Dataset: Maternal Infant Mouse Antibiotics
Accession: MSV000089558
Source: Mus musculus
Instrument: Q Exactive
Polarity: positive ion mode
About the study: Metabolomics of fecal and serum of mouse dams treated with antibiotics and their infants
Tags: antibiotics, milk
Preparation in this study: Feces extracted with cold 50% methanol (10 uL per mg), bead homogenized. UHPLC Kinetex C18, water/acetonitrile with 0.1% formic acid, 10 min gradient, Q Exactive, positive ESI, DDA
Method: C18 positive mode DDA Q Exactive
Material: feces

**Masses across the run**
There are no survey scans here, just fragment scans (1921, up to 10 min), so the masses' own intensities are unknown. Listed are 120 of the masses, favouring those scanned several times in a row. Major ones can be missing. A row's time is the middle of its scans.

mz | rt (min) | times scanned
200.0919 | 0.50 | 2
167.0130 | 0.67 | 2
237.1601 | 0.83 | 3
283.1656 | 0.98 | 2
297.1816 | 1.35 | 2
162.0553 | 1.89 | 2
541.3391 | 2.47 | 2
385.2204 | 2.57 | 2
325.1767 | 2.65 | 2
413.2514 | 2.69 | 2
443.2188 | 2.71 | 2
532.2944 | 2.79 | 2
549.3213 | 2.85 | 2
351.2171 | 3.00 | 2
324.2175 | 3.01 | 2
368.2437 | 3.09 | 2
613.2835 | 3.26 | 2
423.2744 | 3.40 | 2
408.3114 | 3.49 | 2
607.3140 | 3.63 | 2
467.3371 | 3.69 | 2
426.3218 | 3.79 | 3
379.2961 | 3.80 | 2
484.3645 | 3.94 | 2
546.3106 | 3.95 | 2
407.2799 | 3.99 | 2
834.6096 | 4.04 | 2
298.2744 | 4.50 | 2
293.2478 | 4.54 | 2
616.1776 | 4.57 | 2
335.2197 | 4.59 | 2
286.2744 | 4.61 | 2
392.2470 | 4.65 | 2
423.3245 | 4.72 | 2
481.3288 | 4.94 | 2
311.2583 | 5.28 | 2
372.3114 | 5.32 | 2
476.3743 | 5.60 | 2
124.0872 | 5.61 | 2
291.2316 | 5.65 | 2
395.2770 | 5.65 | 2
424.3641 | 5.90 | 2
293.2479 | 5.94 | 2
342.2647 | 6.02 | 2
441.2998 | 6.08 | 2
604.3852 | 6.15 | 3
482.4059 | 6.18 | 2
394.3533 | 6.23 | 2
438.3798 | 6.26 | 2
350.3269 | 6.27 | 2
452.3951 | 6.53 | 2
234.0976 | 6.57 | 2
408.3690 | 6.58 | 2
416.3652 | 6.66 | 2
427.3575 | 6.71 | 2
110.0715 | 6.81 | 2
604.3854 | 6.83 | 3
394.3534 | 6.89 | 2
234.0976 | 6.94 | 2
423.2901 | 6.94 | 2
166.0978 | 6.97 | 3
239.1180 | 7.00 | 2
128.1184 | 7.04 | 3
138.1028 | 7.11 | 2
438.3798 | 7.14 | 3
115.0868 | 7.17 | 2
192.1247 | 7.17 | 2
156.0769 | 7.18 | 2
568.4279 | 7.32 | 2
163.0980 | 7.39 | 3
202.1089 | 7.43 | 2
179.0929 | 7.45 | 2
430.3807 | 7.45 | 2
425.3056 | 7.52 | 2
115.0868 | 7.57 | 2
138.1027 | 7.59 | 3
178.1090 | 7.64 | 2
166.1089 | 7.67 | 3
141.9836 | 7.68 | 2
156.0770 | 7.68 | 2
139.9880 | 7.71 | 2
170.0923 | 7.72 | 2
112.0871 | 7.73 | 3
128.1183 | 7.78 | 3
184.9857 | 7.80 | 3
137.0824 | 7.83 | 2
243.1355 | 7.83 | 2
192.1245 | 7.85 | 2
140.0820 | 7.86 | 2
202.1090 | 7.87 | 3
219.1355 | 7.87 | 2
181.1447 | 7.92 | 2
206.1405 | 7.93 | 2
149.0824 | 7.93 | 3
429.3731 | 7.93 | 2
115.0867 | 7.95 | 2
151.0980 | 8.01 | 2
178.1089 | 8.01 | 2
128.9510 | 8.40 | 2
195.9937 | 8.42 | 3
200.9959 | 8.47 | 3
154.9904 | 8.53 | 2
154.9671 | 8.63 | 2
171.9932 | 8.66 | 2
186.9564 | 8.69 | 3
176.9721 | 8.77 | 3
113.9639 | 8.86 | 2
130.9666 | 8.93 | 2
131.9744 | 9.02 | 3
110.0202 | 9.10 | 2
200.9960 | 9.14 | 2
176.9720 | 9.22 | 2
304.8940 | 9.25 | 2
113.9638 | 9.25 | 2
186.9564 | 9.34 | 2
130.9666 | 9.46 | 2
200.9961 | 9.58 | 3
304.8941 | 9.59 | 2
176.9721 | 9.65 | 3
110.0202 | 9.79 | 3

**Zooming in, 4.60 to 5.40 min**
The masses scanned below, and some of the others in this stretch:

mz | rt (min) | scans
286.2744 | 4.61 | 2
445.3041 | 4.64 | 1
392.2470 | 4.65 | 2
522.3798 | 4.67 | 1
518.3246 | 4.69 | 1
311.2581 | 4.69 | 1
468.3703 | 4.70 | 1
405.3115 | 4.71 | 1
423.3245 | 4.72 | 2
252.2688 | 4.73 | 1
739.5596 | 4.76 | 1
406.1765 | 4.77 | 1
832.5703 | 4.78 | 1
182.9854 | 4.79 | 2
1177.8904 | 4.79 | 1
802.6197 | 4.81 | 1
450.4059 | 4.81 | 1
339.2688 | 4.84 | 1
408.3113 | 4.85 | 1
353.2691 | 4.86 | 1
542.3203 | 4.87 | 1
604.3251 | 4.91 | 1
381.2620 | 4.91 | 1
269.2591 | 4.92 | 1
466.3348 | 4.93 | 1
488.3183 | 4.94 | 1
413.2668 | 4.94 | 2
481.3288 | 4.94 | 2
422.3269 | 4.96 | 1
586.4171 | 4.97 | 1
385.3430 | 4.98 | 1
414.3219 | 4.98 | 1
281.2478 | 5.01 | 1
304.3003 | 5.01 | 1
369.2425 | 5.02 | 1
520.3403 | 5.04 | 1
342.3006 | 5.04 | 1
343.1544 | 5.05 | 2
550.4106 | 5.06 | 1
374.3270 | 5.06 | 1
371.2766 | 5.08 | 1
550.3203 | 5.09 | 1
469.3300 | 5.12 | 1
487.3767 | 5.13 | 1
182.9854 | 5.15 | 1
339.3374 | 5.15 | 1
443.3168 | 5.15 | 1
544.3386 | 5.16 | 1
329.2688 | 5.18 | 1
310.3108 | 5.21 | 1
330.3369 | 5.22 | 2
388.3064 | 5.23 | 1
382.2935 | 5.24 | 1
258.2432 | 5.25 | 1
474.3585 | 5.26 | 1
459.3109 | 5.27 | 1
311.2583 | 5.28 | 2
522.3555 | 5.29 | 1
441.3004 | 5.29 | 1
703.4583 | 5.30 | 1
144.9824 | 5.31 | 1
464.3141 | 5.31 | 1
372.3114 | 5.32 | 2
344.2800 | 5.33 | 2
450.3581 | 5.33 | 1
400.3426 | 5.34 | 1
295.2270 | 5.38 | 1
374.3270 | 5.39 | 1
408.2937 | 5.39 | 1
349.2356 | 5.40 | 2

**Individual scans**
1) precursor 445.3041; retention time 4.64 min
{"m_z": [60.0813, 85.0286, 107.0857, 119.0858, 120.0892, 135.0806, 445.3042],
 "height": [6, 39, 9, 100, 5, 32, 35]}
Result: The ion is C24H42N2NaO4+. Another ion of the same compound would help confirm this. Estimated probability 0.90.
Assigned peaks: 60.0813: C3H10N+; 85.0286: C4H5O2+; 107.0857: C8H11+; 119.0858: C9H11+; 135.0806: C9H11O+; 445.3042: C24H42N2NaO4+ precursor

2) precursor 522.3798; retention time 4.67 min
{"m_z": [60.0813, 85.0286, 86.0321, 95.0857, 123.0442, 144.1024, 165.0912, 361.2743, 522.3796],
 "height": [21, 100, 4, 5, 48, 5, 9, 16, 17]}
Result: C30H52NO6+; most likely C30H51NO6 as [M+H]+. No structure assigned. Estimated probability 0.83. Likely class: Fatty Acyls.
Assigned peaks: 60.0813: C3H10N+; 85.0286: C4H5O2+; 95.0857: C7H11+; 123.0442: C7H7O2+; 144.1024: C7H14NO2+; 165.0912: C10H13O2+; 361.2743: C23H37O3+; 522.3796: C30H52NO6+ precursor
Ranked candidates for C30H51NO6 [M+H]+: C[N+](C)(C)CC(CC(=O)[O-])OC(=O)CCCCCCCCCCCCCCCCc1cc(O)cc(O)c1 (in silico): 13%; CC(CCCCCCCCCCCCCCc1cc(O)cc(O)c1)C(=O)OC(CC(=O)[O-])C[N+](C)(C)C (in silico): 4%; other: 83%

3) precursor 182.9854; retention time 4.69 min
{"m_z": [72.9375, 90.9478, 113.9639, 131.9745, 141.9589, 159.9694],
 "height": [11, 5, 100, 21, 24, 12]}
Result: Likely inorganic or metal-containing ion. Estimated probability 0.80.

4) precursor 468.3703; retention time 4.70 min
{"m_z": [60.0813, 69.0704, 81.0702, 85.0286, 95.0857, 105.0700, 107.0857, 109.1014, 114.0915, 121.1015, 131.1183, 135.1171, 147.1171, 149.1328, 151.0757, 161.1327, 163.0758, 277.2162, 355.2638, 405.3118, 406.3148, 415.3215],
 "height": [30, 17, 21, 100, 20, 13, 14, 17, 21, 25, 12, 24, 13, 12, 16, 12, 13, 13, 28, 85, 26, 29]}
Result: Level 3: CAR 20:2;O | C27H49NO5 | [M+H]+.
Assigned peaks: 60.0813: C3H10N+; 69.0704: C5H9+; 81.0702: C6H9+; 85.0286: C4H5O2+; 95.0857: C7H11+; 105.0700: C8H9+; 107.0857: C8H11+; 109.1014: C8H13+; 114.0915: C6H12NO+; 121.1015: C9H13+; 135.1171: C10H15+; 147.1171: C11H15+; 149.1328: C11H17+; 151.0757: C9H11O2+; 161.1327: C12H17+; 163.0758: C10H11O2+; 277.2162: C18H29O2+; 355.2638: C24H35O2+; 415.3215: C27H43O3+ (2 H2O + NH3 lost)

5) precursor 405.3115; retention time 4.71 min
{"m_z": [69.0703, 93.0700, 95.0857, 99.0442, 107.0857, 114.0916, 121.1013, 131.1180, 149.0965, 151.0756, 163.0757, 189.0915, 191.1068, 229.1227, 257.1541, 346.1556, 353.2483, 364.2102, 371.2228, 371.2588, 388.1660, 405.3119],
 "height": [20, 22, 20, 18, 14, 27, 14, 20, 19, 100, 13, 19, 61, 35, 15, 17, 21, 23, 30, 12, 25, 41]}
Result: Ion formula probably C24H41N2O3+. Another ion of the same compound would help confirm this. Estimated probability 0.74.
Assigned peaks: 69.0703: C5H9+; 93.0700: C7H9+; 95.0857: C7H11+; 99.0442: C5H7O2+; 107.0857: C8H11+; 114.0916: C6H12NO+; 121.1013: C9H13+; 131.1180: C6H15N2O+; 149.0965: C10H13O+; 151.0756: C9H11O2+; 163.0757: C10H11O2+; 189.0915: C12H13O2+; 191.1068: C12H15O2+; 405.3119: C24H41N2O3+ precursor

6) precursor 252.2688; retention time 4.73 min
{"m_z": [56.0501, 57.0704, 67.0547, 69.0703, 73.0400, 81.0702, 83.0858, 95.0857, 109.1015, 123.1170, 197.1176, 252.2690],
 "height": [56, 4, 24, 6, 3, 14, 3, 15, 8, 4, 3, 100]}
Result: The ion is C17H34N+. Estimated probability 0.99.
Assigned peaks: 56.0501: C3H6N+; 57.0704: C4H9+; 67.0547: C5H7+; 69.0703: C5H9+; 81.0702: C6H9+; 83.0858: C6H11+; 95.0857: C7H11+; 109.1015: C8H13+; 123.1170: C9H15+; 252.2690: C17H34N+ precursor

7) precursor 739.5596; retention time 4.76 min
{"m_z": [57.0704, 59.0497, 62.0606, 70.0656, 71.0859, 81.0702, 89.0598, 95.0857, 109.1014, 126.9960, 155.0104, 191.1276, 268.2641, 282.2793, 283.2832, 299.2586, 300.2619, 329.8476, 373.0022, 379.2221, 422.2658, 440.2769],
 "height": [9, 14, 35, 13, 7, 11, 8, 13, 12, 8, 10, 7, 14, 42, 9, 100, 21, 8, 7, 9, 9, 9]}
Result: By mass alone: 109.1014 C8H13+, 95.0857 C7H11+, 89.0598 C4H9O2+, 81.0702 C6H9+, 71.0859 C5H11+, 70.0656 C4H8N+, 62.0606 C2H8NO+, 59.0497 C3H7O+, 57.0704 C4H9+.

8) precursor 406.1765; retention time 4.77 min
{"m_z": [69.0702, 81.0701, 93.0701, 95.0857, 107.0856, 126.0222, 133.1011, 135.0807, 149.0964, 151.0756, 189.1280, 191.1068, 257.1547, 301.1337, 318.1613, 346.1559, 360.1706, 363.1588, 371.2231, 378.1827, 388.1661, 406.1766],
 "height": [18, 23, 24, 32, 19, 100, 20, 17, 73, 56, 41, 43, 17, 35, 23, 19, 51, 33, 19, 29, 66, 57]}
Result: C23H24N3O4+; most likely C23H23N3O4 as [M+H]+. No structure assigned. Estimated probability 0.76.
Assigned peaks: 69.0702: C5H9+; 81.0701: C6H9+; 93.0701: C7H9+; 95.0857: C7H11+; 107.0856: C8H11+; 133.1011: C10H13+; 135.0807: C9H11O+; 149.0964: C10H13O+; 151.0756: C9H11O2+; 189.1280: C13H17O+; 191.1068: C12H15O2+; 257.1547: C17H21O2+; 301.1337: C20H17N2O+; 318.1613: C20H20N3O+ (C3H4O3 lost); 346.1559: C21H20N3O2+ (C2H4O2 lost); 360.1706: C22H22N3O2+ (CH2O2 lost); 378.1827: C22H24N3O3+ (CO lost); 388.1661: C23H22N3O3+ (H2O lost); 406.1766: C23H24N3O4+ precursor

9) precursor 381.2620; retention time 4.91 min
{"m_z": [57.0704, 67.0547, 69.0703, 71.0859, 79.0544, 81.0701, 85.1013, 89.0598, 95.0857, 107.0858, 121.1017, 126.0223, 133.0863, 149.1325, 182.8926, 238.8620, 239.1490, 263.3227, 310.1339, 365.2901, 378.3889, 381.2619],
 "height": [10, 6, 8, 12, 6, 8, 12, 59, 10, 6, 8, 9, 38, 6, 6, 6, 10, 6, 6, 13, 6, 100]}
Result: The ion is C20H38NaO5+. Another ion of the same compound would help confirm this. Estimated probability 0.91.
Assigned peaks: 57.0704: C4H9+; 67.0547: C5H7+; 69.0703: C5H9+; 71.0859: C5H11+; 79.0544: C6H7+; 81.0701: C6H9+; 85.1013: C6H13+; 95.0857: C7H11+; 107.0858: C8H11+; 121.1017: C9H13+; 149.1325: C11H17+; 381.2619: C20H38NaO5+ precursor

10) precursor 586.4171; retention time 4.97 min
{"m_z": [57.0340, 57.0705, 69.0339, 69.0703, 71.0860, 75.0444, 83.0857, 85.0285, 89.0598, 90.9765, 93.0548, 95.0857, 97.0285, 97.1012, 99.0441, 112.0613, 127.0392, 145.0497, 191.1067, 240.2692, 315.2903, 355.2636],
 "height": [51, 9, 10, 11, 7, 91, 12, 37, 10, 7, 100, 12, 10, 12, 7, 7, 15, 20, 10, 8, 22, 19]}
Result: C28H60NO11+; most likely C28H56O11 as [M+NH4]+. No structure assigned. Estimated probability 0.76.
Assigned peaks: 57.0340: C3H5O+; 57.0705: C4H9+; 69.0339: C4H5O+; 69.0703: C5H9+; 71.0860: C5H11+; 75.0444: C3H7O2+; 83.0857: C6H11+; 85.0285: C4H5O2+; 89.0598: C4H9O2+; 93.0548: C3H9O3+; 95.0857: C7H11+; 97.0285: C5H5O2+; 97.1012: C7H13+; 99.0441: C5H7O2+; 127.0392: C6H7O3+; 145.0497: C6H9O4+; 191.1067: C12H15O2+; 240.2692: C16H34N+; 315.2903: C19H39O3+

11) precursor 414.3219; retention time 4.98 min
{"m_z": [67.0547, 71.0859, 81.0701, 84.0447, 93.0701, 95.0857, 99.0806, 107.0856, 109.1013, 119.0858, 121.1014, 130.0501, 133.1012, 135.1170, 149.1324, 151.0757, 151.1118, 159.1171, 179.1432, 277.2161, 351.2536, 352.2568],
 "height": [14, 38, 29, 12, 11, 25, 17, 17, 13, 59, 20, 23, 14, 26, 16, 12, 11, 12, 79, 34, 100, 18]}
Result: The ion is C23H44NO5+. Estimated probability 0.94.
Assigned peaks: 67.0547: C5H7+; 71.0859: C5H11+; 81.0701: C6H9+; 93.0701: C7H9+; 95.0857: C7H11+; 99.0806: C6H11O+; 107.0856: C8H11+; 109.1013: C8H13+; 119.0858: C9H11+; 121.1014: C9H13+; 133.1012: C10H13+; 135.1170: C10H15+; 149.1324: C11H17+; 151.0757: C9H11O2+; 151.1118: C10H15O+; 159.1171: C12H15+; 179.1432: C12H19O+; 351.2536: C21H35O4+

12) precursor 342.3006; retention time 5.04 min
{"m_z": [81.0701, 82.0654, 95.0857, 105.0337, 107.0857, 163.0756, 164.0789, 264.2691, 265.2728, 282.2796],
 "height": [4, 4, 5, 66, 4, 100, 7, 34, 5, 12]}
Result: The ion is C20H40NO3+. Estimated probability 1.00.
Assigned peaks: 81.0701: C6H9+; 82.0654: C5H8N+; 95.0857: C7H11+; 105.0337: C7H5O+; 107.0857: C8H11+; 264.2691: C18H34N+ (C2H6O3 lost); 282.2796: C18H36NO+ (C2H4O2 lost)

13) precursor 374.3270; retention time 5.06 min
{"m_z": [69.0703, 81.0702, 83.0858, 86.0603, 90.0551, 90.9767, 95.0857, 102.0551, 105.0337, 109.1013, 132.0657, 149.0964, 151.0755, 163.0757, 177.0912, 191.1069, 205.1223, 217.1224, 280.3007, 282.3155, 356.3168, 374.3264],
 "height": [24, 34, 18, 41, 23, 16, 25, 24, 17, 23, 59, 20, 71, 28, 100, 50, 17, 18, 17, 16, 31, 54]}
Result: C21H44NO4+; most likely C21H43NO4 as [M+H]+. No structure assigned. Estimated probability 0.93. Likely class: Carboxylic acids and derivatives.
Assigned peaks: 69.0703: C5H9+; 81.0702: C6H9+; 83.0858: C6H11+; 86.0603: C4H8NO+; 90.0551: C3H8NO2+; 95.0857: C7H11+; 102.0551: C4H8NO2+; 105.0337: C7H5O+; 109.1013: C8H13+; 132.0657: C5H10NO3+; 149.0964: C10H13O+; 151.0755: C9H11O2+; 280.3007: C19H38N+ (C2H6O4 lost); 282.3155: C19H40N+ (C2H4O4 lost); 356.3168: C21H42NO3+ (H2O lost); 374.3264: C21H44NO4+ precursor

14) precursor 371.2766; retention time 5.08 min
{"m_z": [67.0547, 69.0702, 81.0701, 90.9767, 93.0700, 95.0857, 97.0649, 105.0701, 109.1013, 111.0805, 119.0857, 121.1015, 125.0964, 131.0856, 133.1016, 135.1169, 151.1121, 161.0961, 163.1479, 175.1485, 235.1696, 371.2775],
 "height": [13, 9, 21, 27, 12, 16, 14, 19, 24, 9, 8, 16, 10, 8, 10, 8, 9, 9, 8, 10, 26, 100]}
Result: Ion formula probably C19H40NaO5+. Another ion of the same compound would help confirm this. Estimated probability 0.53.
Assigned peaks: 67.0547: C5H7+; 69.0702: C5H9+; 81.0701: C6H9+; 93.0700: C7H9+; 95.0857: C7H11+; 97.0649: C6H9O+; 105.0701: C8H9+; 109.1013: C8H13+; 111.0805: C7H11O+; 119.0857: C9H11+; 121.1015: C9H13+; 125.0964: C8H13O+; 131.0856: C10H11+; 133.1016: C10H13+; 135.1169: C10H15+; 151.1121: C10H15O+; 163.1479: C12H19+; 175.1485: C13H19+; 371.2775: C19H40NaO5+ precursor

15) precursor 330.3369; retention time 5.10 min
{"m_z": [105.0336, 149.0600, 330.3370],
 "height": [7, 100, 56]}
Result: C20H44NO2+; most likely C20H40O2 as [M+NH4]+. No structure assigned.

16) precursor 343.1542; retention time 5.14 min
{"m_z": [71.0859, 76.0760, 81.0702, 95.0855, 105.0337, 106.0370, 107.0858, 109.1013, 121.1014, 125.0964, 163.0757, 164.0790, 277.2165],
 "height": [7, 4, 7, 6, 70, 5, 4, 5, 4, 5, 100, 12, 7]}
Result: [M+H]+ of C20H22O5; best candidate, uncertain: Di(propylene glycol) dibenzoate, CC(COCC(C)OC(=O)c1ccccc1)OC(=O)c1ccccc1. Estimated probability 0.57. Likely class: Benzene and substituted derivatives.
Assigned peaks: 71.0859: C5H11+; 81.0702: C6H9+; 95.0855: C7H11+; 105.0337: C7H5O+; 107.0858: C8H11+; 109.1013: C8H13+; 121.1014: C9H13+; 125.0964: C8H13O+; 163.0757: C10H11O2+
Ranked candidates for C20H22O5 [M+H]+: Di(propylene glycol) dibenzoate, CC(COCC(C)OC(=O)c1ccccc1)OC(=O)c1ccccc1: 57%; 2-(2-benzoyloxypropoxy)propyl benzoate, CC(COC(=O)c1ccccc1)OCC(C)OC(=O)c1ccccc1: 11%; 3-(3-benzoyloxypropoxy)propyl benzoate, O=C(OCCCOCCCOC(=O)c1ccccc1)c1ccccc1: 10%; 2-(1-benzoyloxypropan-2-yloxy)propyl benzoate, CC(COC(=O)c1ccccc1)OC(C)COC(=O)c1ccccc1: 9%; other: 13%

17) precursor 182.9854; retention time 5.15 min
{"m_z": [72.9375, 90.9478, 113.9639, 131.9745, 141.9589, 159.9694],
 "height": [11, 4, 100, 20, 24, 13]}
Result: Likely inorganic or metal-containing ion. Estimated probability 0.80.

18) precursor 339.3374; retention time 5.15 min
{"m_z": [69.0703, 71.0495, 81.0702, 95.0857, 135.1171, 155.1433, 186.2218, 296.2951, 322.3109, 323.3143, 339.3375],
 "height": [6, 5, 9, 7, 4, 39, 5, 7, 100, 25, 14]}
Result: C21H43N2O+; most likely C21H42N2O as [M+H]+. No structure assigned. Estimated probability 0.93.
Assigned peaks: 69.0703: C5H9+; 71.0495: C4H7O+; 81.0702: C6H9+; 95.0857: C7H11+; 135.1171: C10H15+; 155.1433: C10H19O+; 186.2218: C12H28N+; 296.2951: C19H38NO+ (C2H5N lost); 322.3109: C21H40NO+ (NH3 lost); 339.3375: C21H43N2O+ precursor

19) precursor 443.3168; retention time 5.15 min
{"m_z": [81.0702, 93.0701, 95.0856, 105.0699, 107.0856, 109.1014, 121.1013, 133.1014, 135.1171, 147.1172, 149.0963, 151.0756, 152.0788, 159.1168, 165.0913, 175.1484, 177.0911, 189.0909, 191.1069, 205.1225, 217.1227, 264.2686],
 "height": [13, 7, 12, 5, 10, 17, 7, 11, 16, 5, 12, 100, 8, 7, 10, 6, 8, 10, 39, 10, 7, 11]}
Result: The ion is C28H43O4+. Estimated probability 0.99. Likely class: Prenol lipids.
Assigned peaks: 81.0702: C6H9+; 93.0701: C7H9+; 95.0856: C7H11+; 105.0699: C8H9+; 107.0856: C8H11+; 109.1014: C8H13+; 121.1013: C9H13+; 133.1014: C10H13+; 135.1171: C10H15+; 147.1172: C11H15+; 149.0963: C10H13O+; 151.0756: C9H11O2+; 159.1168: C12H15+; 165.0913: C10H13O2+; 175.1484: C13H19+; 177.0911: C11H13O2+; 189.0909: C12H13O2+; 191.1069: C12H15O2+; 205.1225: C13H17O2+; 217.1227: C14H17O2+
Ranked candidates for C28H42O4 [M+H]+: CC(=CCCC(C)=CCCC1(C)CCc2cc(O)c(C)c(C)c2O1)CCC=C(CO)CO: 10%; CC(=CCCC1(C)CCc2c(C)c(O)cc(C)c2O1)CCC=C(C)CCCC(C)C(=O)O: 4%; COc1cc(C)c2c(c1)CCC(C)(CCC=C(C)CCC=C(C)CCCC(C)C(=O)O)O2: 3%; other: 83%

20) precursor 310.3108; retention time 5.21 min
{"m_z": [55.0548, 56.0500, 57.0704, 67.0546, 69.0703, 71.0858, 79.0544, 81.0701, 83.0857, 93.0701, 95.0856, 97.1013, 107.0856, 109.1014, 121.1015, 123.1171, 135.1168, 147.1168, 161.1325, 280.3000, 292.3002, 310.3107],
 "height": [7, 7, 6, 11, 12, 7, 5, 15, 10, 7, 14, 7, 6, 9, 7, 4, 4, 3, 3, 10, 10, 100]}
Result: The ion is C20H40NO+. Estimated probability 0.92.
Assigned peaks: 55.0548: C4H7+; 56.0500: C3H6N+; 57.0704: C4H9+; 67.0546: C5H7+; 69.0703: C5H9+; 71.0858: C5H11+; 79.0544: C6H7+; 81.0701: C6H9+; 83.0857: C6H11+; 93.0701: C7H9+; 95.0856: C7H11+; 97.1013: C7H13+; 107.0856: C8H11+; 109.1014: C8H13+; 121.1015: C9H13+; 123.1171: C9H15+; 135.1168: C10H15+; 147.1168: C11H15+; 161.1325: C12H17+; 280.3000: C19H38N+ (CH2O lost); 292.3002: C20H38N+ (H2O lost); 310.3107: C20H40NO+ precursor

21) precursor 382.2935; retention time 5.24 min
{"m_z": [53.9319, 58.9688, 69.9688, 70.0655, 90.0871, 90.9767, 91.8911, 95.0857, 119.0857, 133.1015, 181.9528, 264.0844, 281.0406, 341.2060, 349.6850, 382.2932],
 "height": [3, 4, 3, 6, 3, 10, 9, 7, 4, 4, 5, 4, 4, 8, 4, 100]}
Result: Ion formula probably C20H41NNaO4+. Another ion of the same compound would help confirm this.

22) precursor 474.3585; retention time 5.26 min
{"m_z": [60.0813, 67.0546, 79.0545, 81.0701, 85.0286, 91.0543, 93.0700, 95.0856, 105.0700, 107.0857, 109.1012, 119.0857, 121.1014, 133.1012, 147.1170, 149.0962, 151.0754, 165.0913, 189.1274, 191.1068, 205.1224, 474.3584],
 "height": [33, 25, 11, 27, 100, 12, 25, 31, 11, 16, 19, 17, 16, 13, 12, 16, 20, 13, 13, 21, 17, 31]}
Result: The ion is C29H48NO4+. Estimated probability 1.00. Likely class: Fatty Acyls.
Assigned peaks: 60.0813: C3H10N+; 67.0546: C5H7+; 79.0545: C6H7+; 81.0701: C6H9+; 85.0286: C4H5O2+; 91.0543: C7H7+; 93.0700: C7H9+; 95.0856: C7H11+; 105.0700: C8H9+; 107.0857: C8H11+; 109.1012: C8H13+; 119.0857: C9H11+; 121.1014: C9H13+; 133.1012: C10H13+; 147.1170: C11H15+; 149.0962: C10H13O+; 151.0754: C9H11O2+; 165.0913: C10H13O2+; 189.1274: C13H17O+; 191.1068: C12H15O2+; 205.1224: C13H17O2+; 474.3584: C29H48NO4+ precursor

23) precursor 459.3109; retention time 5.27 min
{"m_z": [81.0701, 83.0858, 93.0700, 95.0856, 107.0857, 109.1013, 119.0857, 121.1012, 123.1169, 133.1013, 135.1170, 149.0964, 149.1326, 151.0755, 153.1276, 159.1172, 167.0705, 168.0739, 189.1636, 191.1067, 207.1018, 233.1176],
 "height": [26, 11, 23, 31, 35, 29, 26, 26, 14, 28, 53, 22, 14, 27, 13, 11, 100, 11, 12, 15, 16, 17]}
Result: The ion is C28H43O5+. Estimated probability 0.95. Likely class: Prenol lipids.
Assigned peaks: 81.0701: C6H9+; 83.0858: C6H11+; 93.0700: C7H9+; 95.0856: C7H11+; 107.0857: C8H11+; 109.1013: C8H13+; 119.0857: C9H11+; 121.1012: C9H13+; 123.1169: C9H15+; 133.1013: C10H13+; 135.1170: C10H15+; 149.0964: C10H13O+; 149.1326: C11H17+; 151.0755: C9H11O2+; 153.1276: C10H17O+; 159.1172: C12H15+; 167.0705: C9H11O3+; 189.1636: C14H21+; 191.1067: C12H15O2+; 207.1018: C12H15O3+; 233.1176: C14H17O3+

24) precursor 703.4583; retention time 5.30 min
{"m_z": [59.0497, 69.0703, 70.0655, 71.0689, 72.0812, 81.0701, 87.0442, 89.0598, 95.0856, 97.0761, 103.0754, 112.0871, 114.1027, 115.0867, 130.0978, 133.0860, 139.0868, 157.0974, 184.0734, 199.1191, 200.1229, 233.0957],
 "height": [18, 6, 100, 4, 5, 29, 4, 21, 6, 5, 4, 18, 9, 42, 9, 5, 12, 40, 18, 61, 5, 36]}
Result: By mass alone: 157.0974 C7H13N2O2+, 139.0868 C7H11N2O+, 130.0978 C5H12N3O+, 115.0867 C5H11N2O+, 114.1027 C5H12N3+, 112.0871 C5H10N3+, 97.0761 C5H9N2+, 95.0856 C7H11+, 89.0598 C4H9O2+, 81.0701 C6H9+, 72.0812 C4H10N+, 70.0655 C4H8N+, 69.0703 C5H9+, 59.0497 C3H7O+.

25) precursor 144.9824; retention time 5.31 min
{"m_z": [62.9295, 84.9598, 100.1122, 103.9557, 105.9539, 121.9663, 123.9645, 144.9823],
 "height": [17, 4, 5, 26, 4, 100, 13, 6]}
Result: Likely inorganic or metal-containing ion. Estimated probability 0.80.

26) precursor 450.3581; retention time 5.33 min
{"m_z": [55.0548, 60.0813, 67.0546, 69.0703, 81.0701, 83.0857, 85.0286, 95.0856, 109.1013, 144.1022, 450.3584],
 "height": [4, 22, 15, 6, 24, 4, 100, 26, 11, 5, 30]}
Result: Lipid: CAR 20:3 (C27H47NO4, [M+H]+).
Assigned peaks: 55.0548: C4H7+; 60.0813: C3H10N+; 67.0546: C5H7+; 69.0703: C5H9+; 81.0701: C6H9+; 83.0857: C6H11+; 85.0286: C4H5O2+; 95.0856: C7H11+; 109.1013: C8H13+; 144.1022: C7H14NO2+; 450.3584: C27H48NO4+ precursor

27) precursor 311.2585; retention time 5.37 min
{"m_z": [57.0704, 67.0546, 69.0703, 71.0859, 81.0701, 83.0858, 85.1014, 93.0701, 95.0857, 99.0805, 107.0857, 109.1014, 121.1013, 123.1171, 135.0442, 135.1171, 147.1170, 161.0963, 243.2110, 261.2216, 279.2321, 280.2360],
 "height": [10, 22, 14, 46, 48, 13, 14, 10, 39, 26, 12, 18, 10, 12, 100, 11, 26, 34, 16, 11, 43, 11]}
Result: The ion is C19H35O3+. Estimated probability 1.00.
Assigned peaks: 57.0704: C4H9+; 67.0546: C5H7+; 69.0703: C5H9+; 71.0859: C5H11+; 81.0701: C6H9+; 83.0858: C6H11+; 85.1014: C6H13+; 93.0701: C7H9+; 95.0857: C7H11+; 99.0805: C6H11O+; 107.0857: C8H11+; 109.1014: C8H13+; 121.1013: C9H13+; 123.1171: C9H15+; 135.1171: C10H15+; 147.1170: C11H15+; 161.0963: C11H13O+; 243.2110: C18H27+; 261.2216: C18H29O+; 279.2321: C18H31O2+ (CH4O lost)

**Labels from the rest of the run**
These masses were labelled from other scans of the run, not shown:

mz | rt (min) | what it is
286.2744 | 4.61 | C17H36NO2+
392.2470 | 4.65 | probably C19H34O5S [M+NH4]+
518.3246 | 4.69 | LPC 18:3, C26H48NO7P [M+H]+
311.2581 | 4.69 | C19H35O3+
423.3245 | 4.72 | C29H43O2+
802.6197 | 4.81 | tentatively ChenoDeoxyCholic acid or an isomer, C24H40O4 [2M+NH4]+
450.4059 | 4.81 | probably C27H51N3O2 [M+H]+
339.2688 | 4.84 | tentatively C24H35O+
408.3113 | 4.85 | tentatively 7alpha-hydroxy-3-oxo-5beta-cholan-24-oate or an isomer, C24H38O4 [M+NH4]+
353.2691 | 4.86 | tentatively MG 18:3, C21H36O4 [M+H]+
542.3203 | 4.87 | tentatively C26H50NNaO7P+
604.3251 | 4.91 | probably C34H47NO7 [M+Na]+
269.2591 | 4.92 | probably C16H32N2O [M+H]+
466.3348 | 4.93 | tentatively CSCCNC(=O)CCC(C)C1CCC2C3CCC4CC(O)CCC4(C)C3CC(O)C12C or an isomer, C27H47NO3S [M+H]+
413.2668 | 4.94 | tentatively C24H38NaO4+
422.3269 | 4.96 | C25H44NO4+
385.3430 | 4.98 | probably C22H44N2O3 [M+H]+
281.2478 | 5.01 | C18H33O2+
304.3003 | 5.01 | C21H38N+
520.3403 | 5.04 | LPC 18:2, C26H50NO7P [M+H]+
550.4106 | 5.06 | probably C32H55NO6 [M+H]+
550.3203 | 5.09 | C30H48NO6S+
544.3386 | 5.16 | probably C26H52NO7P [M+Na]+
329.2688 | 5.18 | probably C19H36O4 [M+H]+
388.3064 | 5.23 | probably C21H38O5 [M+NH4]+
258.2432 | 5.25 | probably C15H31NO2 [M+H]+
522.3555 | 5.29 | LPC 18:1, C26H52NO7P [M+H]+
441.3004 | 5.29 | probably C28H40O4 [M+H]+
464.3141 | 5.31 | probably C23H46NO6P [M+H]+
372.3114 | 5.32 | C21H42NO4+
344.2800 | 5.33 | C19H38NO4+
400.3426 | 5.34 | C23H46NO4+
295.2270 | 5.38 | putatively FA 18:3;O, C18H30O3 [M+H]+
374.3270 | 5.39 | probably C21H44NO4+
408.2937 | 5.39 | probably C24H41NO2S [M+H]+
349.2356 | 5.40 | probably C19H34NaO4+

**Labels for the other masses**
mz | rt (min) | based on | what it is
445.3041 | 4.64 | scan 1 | probably C24H42N2NaO4+
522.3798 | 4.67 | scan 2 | probably C30H51NO6 [M+H]+
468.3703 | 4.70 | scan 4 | CAR 20:2;O, C27H49NO5 [M+H]+
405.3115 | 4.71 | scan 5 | tentatively C24H41N2O3+
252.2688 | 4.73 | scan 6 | C17H34N+
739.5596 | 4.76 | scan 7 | unlabelled
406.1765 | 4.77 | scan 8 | probably C23H23N3O4 [M+H]+
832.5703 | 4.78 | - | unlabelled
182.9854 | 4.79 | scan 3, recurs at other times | probably an inorganic or metal-containing ion (perhaps background, or a peak's tail)
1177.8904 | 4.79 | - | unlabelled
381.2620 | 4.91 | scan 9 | probably C20H38NaO5+
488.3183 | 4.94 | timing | probably [M+Na]+ of the molecule that gives 466.3348 (C27H47NO3S)
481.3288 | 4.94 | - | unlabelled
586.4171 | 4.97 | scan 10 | probably C28H56O11 [M+NH4]+
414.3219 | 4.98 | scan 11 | C23H44NO5+
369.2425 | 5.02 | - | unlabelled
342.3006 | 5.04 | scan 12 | C20H40NO3+
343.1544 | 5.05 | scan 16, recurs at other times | tentatively Di(propylene glycol) dibenzoate, C20H22O5 [M+H]+, usually a lab contaminant (perhaps background, or a peak's tail)
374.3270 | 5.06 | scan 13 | probably C21H43NO4 [M+H]+
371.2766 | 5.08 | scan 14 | tentatively C19H40NaO5+
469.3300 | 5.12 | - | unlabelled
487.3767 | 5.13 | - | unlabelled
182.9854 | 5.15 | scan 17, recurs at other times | probably an inorganic or metal-containing ion (perhaps background, or a peak's tail)
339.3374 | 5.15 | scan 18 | probably C21H42N2O [M+H]+
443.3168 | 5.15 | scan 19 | C28H43O4+
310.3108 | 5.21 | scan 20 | C20H40NO+
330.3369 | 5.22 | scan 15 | probably C20H40O2 [M+NH4]+
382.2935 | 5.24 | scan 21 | tentatively C20H41NNaO4+
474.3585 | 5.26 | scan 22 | C29H48NO4+
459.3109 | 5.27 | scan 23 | C28H43O5+
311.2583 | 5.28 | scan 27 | C19H35O3+
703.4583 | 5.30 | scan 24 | unlabelled
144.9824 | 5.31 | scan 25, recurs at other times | probably an inorganic or metal-containing ion (perhaps background, or a peak's tail)
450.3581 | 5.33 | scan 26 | CAR 20:3, C27H47NO4 [M+H]+

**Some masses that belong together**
- At 4.93 min, 2 masses probably come from one molecule, tentatively CSCCNC(=O)CCC(C)C1CCC2C3CCC4CC(O)CCC4(C)C3CC(O)C12C or an isomer (C27H47NO3S): 466.3348 [M+H]+ and 488.3183 [M+Na]+.